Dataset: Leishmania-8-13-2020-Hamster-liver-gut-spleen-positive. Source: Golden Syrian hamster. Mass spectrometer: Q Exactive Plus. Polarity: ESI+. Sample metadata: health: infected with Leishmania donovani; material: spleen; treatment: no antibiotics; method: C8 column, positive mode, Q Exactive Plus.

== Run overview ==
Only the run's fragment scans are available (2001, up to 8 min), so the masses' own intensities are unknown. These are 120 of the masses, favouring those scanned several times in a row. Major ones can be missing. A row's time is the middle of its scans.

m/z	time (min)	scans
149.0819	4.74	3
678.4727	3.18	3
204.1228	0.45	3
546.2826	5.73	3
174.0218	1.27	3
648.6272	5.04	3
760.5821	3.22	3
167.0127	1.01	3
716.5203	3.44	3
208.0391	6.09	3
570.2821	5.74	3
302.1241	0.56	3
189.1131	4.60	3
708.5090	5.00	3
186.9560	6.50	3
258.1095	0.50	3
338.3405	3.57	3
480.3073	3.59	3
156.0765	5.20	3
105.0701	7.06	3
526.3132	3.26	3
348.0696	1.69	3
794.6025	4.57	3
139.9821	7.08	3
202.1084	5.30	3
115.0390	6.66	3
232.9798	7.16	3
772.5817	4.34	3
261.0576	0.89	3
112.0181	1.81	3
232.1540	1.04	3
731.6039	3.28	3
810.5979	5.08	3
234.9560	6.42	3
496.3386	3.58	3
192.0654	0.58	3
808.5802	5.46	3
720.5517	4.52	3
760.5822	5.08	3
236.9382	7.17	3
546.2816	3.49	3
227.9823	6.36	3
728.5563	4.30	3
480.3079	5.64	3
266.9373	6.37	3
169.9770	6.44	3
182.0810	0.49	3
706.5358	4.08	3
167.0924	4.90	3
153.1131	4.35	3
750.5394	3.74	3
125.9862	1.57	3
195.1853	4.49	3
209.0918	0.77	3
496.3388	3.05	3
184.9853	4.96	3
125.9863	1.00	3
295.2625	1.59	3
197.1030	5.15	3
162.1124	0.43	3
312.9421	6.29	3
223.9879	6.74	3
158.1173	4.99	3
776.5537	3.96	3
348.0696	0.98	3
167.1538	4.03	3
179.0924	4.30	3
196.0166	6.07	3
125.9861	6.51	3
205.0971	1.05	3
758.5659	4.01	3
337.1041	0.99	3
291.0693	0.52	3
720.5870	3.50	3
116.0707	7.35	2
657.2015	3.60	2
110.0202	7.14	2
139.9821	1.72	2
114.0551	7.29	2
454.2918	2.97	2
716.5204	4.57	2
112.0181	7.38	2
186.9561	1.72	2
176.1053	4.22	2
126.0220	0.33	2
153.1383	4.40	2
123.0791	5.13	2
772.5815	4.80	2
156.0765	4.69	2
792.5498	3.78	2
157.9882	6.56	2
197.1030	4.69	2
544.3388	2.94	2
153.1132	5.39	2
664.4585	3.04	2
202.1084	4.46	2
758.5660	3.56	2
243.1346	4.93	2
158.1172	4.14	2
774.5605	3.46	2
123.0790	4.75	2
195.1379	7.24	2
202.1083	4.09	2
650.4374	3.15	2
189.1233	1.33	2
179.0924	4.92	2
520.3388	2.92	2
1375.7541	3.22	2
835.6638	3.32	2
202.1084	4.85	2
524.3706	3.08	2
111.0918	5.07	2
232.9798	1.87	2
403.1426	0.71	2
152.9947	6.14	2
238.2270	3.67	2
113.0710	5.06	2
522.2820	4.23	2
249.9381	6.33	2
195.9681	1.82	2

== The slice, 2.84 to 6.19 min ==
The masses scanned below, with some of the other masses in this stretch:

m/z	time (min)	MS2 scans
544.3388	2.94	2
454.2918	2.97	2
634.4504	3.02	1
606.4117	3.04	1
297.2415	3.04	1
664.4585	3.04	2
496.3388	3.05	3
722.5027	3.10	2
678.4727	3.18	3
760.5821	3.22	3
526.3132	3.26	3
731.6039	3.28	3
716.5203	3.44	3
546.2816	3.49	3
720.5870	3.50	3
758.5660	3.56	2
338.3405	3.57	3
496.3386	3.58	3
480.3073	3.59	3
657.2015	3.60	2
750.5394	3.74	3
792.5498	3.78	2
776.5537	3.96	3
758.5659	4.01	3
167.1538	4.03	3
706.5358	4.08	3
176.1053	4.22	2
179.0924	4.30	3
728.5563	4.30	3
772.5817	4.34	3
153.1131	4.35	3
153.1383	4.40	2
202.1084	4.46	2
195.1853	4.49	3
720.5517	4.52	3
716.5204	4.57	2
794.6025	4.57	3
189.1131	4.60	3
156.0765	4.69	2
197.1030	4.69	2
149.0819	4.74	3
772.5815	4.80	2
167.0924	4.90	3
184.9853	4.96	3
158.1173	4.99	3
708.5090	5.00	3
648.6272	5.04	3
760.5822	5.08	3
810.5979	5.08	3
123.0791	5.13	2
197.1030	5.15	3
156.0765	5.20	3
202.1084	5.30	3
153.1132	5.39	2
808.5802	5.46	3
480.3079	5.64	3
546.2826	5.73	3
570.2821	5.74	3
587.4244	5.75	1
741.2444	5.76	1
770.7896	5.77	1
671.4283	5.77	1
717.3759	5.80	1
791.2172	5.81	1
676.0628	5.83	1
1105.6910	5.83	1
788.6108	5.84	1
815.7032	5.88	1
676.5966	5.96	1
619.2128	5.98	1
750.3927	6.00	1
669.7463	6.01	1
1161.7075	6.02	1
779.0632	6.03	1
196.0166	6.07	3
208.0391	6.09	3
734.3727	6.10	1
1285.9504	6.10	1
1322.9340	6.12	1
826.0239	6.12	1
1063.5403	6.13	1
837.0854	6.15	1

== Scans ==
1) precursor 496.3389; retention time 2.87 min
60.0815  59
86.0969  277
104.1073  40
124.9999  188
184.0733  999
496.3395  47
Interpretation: lysophosphatidylcholine; LPC 16:0; C24H50NO7P; [M+H]+.
Assigned peaks: 60.0815 C3H10N+; 86.0969 C5H12N+; 104.1073 C5H14NO+; 124.9999 C2H6O4P+; 184.0733 C5H15NO4P+; 496.3395 C24H51NO7P+ (precursor)

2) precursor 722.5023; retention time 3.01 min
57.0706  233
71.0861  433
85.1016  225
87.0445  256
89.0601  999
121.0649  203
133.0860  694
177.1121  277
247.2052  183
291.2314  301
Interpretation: Composition C37H72NO12+; not identified further. Likely class: Phenol ethers.
Assigned peaks: 57.0706 C4H9+; 71.0861 C5H11+; 85.1016 C6H13+; 87.0445 C4H7O2+; 89.0601 C4H9O2+; 121.0649 C8H9O+; 133.0860 C6H13O3+; 177.1121 C8H17O4+; 247.2052 C17H27O+; 291.2314 C19H31O2+

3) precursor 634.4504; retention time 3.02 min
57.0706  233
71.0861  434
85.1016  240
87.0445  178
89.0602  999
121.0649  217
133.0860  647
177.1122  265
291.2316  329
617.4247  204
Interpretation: Putatively Nonoxynol-9 (C33H60O10, [M+NH4]+): CCCCCCCCCc1ccc(OCCOCCOCCOCCOCCOCCOCCOCCOCCO)cc1. Belongs to Benzenoids / Phenol ethers.
Assigned peaks: 57.0706 C4H9+ from *CCCC; 71.0861 C5H11+ from *CCCCC; 85.1016 C6H13+ from *CCCCCC; 87.0445 C4H7O2+; 89.0602 C4H9O2+ from *CCOCCO; 121.0649 C8H9O+; 133.0860 C6H13O3+ from *CCOCCOCCO; 177.1122 C8H17O4+ from *CCOCCOCCOCCO; 291.2316 C19H31O2+ from *CCOCCOc1ccc(CCCCCCCCC)cc1; 617.4247 C33H61O10+ (NH3 lost)

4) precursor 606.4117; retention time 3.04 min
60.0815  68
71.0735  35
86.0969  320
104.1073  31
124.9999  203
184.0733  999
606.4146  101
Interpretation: Likely formula C31H60NO8P ([M+H]+, ion C31H61NO8P+). Likely class: Glycerophospholipids.
Assigned peaks: 60.0815 C3H10N+; 86.0969 C5H12N+; 124.9999 C2H6O4P+; 184.0733 C5H15NO4P+; 606.4146 C31H61NO8P+ (precursor)

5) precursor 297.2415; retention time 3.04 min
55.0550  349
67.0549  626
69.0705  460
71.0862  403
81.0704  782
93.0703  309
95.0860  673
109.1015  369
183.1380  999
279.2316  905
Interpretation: Composition C18H33O3+; not identified further.
Assigned peaks: 55.0550 C4H7+; 67.0549 C5H7+; 69.0705 C5H9+; 71.0862 C5H11+; 81.0704 C6H9+; 93.0703 C7H9+; 95.0860 C7H11+; 109.1015 C8H13+; 183.1380 C11H19O2+; 279.2316 C18H31O2+ (H2O lost)

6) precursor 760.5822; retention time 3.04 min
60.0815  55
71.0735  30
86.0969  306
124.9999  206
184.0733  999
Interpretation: phosphatidylcholine; PC 34:1; C42H82NO8P; [M+H]+.
Assigned peaks: 60.0815 C3H10N+; 86.0969 C5H12N+; 124.9999 C2H6O4P+; 184.0733 C5H15NO4P+

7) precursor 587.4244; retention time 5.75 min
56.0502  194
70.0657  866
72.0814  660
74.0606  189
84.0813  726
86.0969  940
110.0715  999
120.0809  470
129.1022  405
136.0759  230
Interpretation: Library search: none. No confident formula. By mass alone: 120.0809 C8H10N+, 86.0969 C5H12N+, 84.0813 C5H10N+, 74.0606 C3H8NO+, 72.0814 C4H10N+, 70.0657 C4H8N+, 56.0502 C3H6N+.

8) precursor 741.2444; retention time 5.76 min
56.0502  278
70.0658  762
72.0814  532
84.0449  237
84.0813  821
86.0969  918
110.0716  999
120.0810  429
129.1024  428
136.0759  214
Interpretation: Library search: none. Ranked ion formulas (unconfirmed): C31H41N4O17+, score 0.12. By mass alone: 120.0810 C8H10N+, 86.0969 C5H12N+, 84.0813 C5H10N+, 84.0449 C4H6NO+, 72.0814 C4H10N+, 70.0658 C4H8N+, 56.0502 C3H6N+.

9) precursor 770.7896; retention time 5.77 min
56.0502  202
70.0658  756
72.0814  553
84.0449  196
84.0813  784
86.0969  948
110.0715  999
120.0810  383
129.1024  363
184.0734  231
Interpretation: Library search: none. No confident formula. By mass alone: 120.0810 C8H10N+, 86.0969 C5H12N+, 84.0813 C5H10N+, 84.0449 C4H6NO+, 72.0814 C4H10N+, 70.0658 C4H8N+, 56.0502 C3H6N+.

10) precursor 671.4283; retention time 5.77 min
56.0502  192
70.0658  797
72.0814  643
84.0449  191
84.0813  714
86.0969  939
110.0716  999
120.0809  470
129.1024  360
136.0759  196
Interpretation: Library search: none. No confident formula. By mass alone: 120.0809 C8H10N+, 86.0969 C5H12N+, 84.0813 C5H10N+, 84.0449 C4H6NO+, 72.0814 C4H10N+, 70.0658 C4H8N+, 56.0502 C3H6N+.

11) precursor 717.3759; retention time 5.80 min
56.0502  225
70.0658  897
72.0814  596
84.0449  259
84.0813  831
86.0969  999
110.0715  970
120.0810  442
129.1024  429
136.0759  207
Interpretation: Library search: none. No confident formula. By mass alone: 120.0810 C8H10N+, 86.0969 C5H12N+, 84.0813 C5H10N+, 84.0449 C4H6NO+, 72.0814 C4H10N+, 70.0658 C4H8N+, 56.0502 C3H6N+.

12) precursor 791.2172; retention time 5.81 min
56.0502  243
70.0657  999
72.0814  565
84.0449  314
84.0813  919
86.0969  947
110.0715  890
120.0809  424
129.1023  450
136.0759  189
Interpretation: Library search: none. No confident formula. By mass alone: 120.0809 C8H10N+, 86.0969 C5H12N+, 84.0813 C5H10N+, 84.0449 C4H6NO+, 72.0814 C4H10N+, 70.0657 C4H8N+, 56.0502 C3H6N+.

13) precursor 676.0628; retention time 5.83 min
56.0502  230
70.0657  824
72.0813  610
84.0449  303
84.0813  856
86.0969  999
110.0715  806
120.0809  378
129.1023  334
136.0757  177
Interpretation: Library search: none. No confident formula. By mass alone: 120.0809 C8H10N+, 110.0715 C5H8N3+, 86.0969 C5H12N+, 84.0813 C5H10N+, 84.0449 C4H6NO+, 72.0813 C4H10N+, 70.0657 C4H8N+, 56.0502 C3H6N+.

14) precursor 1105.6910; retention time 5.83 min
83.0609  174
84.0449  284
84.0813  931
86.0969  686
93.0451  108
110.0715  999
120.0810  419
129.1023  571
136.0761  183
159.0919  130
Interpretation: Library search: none. No confident formula. By mass alone: 159.0919 C10H11N2+, 120.0810 C8H10N+, 93.0451 C5H5N2+, 86.0969 C5H12N+, 84.0813 C5H10N+, 84.0449 C4H6NO+, 83.0609 C4H7N2+.

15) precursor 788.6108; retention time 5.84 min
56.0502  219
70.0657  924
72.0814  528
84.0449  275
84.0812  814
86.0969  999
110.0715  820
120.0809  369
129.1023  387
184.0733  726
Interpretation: Likely the lipid PC 36:1 (C44H86NO8P, [M+H]+).
Assigned peaks: 56.0502 C3H6N+; 70.0657 C4H8N+; 72.0814 C4H10N+; 84.0449 C4H6NO+; 84.0812 C5H10N+; 86.0969 C5H12N+; 120.0809 C8H10N+; 184.0733 C5H15NO4P+

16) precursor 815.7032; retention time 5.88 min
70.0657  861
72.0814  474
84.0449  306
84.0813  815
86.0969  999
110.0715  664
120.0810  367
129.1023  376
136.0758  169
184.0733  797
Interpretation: Likely the lipid SM 42:1;O2 (C47H95N2O6P, [M+H]+).
Assigned peaks: 70.0657 C4H8N+; 72.0814 C4H10N+; 84.0449 C4H6NO+; 84.0813 C5H10N+; 86.0969 C5H12N+; 120.0810 C8H10N+; 129.1023 C6H13N2O+; 136.0758 C8H10NO+; 184.0733 C5H15NO4P+

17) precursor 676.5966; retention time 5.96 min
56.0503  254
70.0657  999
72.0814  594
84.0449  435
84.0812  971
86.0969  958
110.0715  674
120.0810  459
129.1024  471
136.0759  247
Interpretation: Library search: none. Ranked ion formulas (unconfirmed): C41H78N3O4+, score 0.27. By mass alone: 120.0810 C8H10N+, 110.0715 C5H8N3+, 86.0969 C5H12N+, 84.0812 C5H10N+, 84.0449 C4H6NO+, 72.0814 C4H10N+, 70.0657 C4H8N+, 56.0503 C3H6N+.

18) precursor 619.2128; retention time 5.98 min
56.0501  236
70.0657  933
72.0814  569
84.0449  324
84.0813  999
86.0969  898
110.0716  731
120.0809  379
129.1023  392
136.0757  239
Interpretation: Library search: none. No confident formula. By mass alone: 120.0809 C8H10N+, 86.0969 C5H12N+, 84.0813 C5H10N+, 84.0449 C4H6NO+, 72.0814 C4H10N+, 70.0657 C4H8N+, 56.0501 C3H6N+.

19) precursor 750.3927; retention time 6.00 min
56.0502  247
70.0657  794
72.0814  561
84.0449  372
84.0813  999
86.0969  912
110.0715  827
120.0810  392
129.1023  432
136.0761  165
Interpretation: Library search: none. No confident formula. By mass alone: 120.0810 C8H10N+, 86.0969 C5H12N+, 84.0813 C5H10N+, 84.0449 C4H6NO+, 72.0814 C4H10N+, 70.0657 C4H8N+, 56.0502 C3H6N+.

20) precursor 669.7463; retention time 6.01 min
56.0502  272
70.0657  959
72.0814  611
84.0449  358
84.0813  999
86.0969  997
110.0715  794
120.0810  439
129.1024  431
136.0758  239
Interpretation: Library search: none. No confident formula. By mass alone: 120.0810 C8H10N+, 86.0969 C5H12N+, 84.0813 C5H10N+, 84.0449 C4H6NO+, 72.0814 C4H10N+, 70.0657 C4H8N+, 56.0502 C3H6N+.

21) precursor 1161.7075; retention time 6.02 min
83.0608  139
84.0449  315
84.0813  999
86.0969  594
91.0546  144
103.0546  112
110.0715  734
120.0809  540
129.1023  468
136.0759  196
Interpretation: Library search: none. No confident formula. By mass alone: 120.0809 C8H10N+, 103.0546 C8H7+, 91.0546 C7H7+, 86.0969 C5H12N+, 84.0813 C5H10N+, 84.0449 C4H6NO+, 83.0608 C4H7N2+.

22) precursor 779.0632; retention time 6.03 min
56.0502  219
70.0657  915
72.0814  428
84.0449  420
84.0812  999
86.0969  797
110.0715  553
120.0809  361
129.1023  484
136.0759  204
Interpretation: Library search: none. No confident formula. By mass alone: 120.0809 C8H10N+, 86.0969 C5H12N+, 84.0812 C5H10N+, 84.0449 C4H6NO+, 72.0814 C4H10N+, 70.0657 C4H8N+, 56.0502 C3H6N+.

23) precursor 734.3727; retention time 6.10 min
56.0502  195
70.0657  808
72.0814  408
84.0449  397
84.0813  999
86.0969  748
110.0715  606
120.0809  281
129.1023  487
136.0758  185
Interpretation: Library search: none. No confident formula. By mass alone: 120.0809 C8H10N+, 86.0969 C5H12N+, 84.0813 C5H10N+, 84.0449 C4H6NO+, 72.0814 C4H10N+, 70.0657 C4H8N+, 56.0502 C3H6N+.

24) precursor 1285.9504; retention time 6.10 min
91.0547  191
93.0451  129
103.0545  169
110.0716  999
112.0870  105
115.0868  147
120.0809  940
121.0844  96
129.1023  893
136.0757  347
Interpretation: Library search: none. No confident formula. By mass alone: 120.0809 C8H10N+, 115.0868 C5H11N2O+, 112.0870 C5H10N3+, 103.0545 C8H7+, 93.0451 C5H5N2+, 91.0547 C7H7+.

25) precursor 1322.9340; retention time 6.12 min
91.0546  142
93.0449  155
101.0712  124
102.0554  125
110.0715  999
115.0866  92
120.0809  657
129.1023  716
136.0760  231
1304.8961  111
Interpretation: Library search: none. No confident formula. By mass alone: 120.0809 C8H10N+, 115.0866 C5H11N2O+, 102.0554 C4H8NO2+, 101.0712 C4H9N2O+, 93.0449 C5H5N2+, 91.0546 C7H7+.

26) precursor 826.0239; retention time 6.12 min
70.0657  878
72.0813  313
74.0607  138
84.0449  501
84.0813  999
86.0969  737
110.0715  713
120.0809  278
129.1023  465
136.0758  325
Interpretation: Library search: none. No confident formula. By mass alone: 120.0809 C8H10N+, 110.0715 C5H8N3+, 86.0969 C5H12N+, 84.0813 C5H10N+, 84.0449 C4H6NO+, 74.0607 C3H8NO+, 72.0813 C4H10N+, 70.0657 C4H8N+.

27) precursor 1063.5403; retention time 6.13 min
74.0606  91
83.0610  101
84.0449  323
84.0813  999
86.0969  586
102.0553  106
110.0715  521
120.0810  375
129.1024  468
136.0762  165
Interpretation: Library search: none. No confident formula. By mass alone: 136.0762 C8H10NO+, 120.0810 C8H10N+, 102.0553 C4H8NO2+, 86.0969 C5H12N+, 84.0813 C5H10N+, 84.0449 C4H6NO+, 83.0610 C4H7N2+, 74.0606 C3H8NO+.

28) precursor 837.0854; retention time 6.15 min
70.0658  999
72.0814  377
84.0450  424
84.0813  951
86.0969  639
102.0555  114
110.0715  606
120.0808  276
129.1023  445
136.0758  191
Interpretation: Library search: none. No confident formula. By mass alone: 120.0808 C8H10N+, 110.0715 C5H8N3+, 102.0555 C4H8NO2+, 86.0969 C5H12N+, 84.0813 C5H10N+, 84.0450 C4H6NO+, 72.0814 C4H10N+, 70.0658 C4H8N+.

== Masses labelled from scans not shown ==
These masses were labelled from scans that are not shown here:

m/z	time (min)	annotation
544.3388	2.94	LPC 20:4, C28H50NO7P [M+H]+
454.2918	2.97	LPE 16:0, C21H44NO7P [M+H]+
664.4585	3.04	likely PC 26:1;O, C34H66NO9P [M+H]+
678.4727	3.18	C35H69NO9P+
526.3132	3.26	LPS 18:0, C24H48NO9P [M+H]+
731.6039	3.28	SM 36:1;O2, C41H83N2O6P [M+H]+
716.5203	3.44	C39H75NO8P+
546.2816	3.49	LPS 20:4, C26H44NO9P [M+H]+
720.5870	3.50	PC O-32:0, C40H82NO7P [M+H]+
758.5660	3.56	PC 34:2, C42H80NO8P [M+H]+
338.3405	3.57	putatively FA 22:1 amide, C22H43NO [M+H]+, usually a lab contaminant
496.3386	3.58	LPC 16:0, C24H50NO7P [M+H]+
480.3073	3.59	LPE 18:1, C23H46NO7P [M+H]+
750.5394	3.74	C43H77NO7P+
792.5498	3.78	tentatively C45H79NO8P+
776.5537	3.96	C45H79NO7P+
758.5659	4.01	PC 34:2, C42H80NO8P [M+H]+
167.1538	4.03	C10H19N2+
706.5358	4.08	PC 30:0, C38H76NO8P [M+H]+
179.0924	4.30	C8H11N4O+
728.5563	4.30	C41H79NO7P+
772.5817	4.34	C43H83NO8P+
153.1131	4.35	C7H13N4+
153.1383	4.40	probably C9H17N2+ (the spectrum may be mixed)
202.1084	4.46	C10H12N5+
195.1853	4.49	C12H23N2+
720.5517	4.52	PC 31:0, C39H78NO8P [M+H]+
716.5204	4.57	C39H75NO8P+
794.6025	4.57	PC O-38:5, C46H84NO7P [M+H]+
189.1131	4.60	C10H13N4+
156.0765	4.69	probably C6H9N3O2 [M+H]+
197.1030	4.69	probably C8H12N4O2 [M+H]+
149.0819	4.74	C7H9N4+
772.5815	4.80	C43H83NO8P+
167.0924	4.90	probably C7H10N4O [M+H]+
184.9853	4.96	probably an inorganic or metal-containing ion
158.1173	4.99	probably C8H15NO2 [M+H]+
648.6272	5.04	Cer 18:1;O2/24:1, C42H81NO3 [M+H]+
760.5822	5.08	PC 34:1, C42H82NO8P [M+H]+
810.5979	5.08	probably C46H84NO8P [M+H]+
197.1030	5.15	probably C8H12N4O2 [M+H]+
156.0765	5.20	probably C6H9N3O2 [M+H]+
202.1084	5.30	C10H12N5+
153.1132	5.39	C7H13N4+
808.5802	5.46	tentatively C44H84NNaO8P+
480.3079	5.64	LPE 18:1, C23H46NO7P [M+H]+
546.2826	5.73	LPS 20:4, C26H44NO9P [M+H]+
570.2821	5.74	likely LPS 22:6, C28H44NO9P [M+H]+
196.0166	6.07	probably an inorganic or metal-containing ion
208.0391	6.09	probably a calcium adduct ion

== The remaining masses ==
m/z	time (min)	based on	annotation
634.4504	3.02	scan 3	putatively Nonoxynol-9, C33H60O10 [M+NH4]+, usually a lab contaminant
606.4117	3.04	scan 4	probably C31H60NO8P [M+H]+
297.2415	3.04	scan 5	C18H33O3+
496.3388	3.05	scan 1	LPC 16:0, C24H50NO7P [M+H]+
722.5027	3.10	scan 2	C37H72NO12+
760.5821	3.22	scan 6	PC 34:1, C42H82NO8P [M+H]+
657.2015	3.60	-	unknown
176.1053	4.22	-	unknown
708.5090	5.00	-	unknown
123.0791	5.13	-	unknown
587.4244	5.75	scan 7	unknown
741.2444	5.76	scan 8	unknown
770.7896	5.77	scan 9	unknown
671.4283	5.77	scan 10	unknown
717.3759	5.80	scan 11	unknown
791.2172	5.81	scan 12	unknown
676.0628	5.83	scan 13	unknown
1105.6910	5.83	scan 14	unknown
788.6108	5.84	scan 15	likely PC 36:1, C44H86NO8P [M+H]+
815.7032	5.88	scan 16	likely SM 42:1;O2, C47H95N2O6P [M+H]+
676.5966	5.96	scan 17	unknown
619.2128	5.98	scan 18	unknown
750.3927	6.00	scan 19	unknown
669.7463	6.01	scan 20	unknown
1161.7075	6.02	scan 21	unknown
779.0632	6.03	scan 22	unknown
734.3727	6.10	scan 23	unknown
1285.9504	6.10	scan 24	unknown
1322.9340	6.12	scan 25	unknown
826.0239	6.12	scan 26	unknown
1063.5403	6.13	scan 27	unknown
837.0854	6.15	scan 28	unknown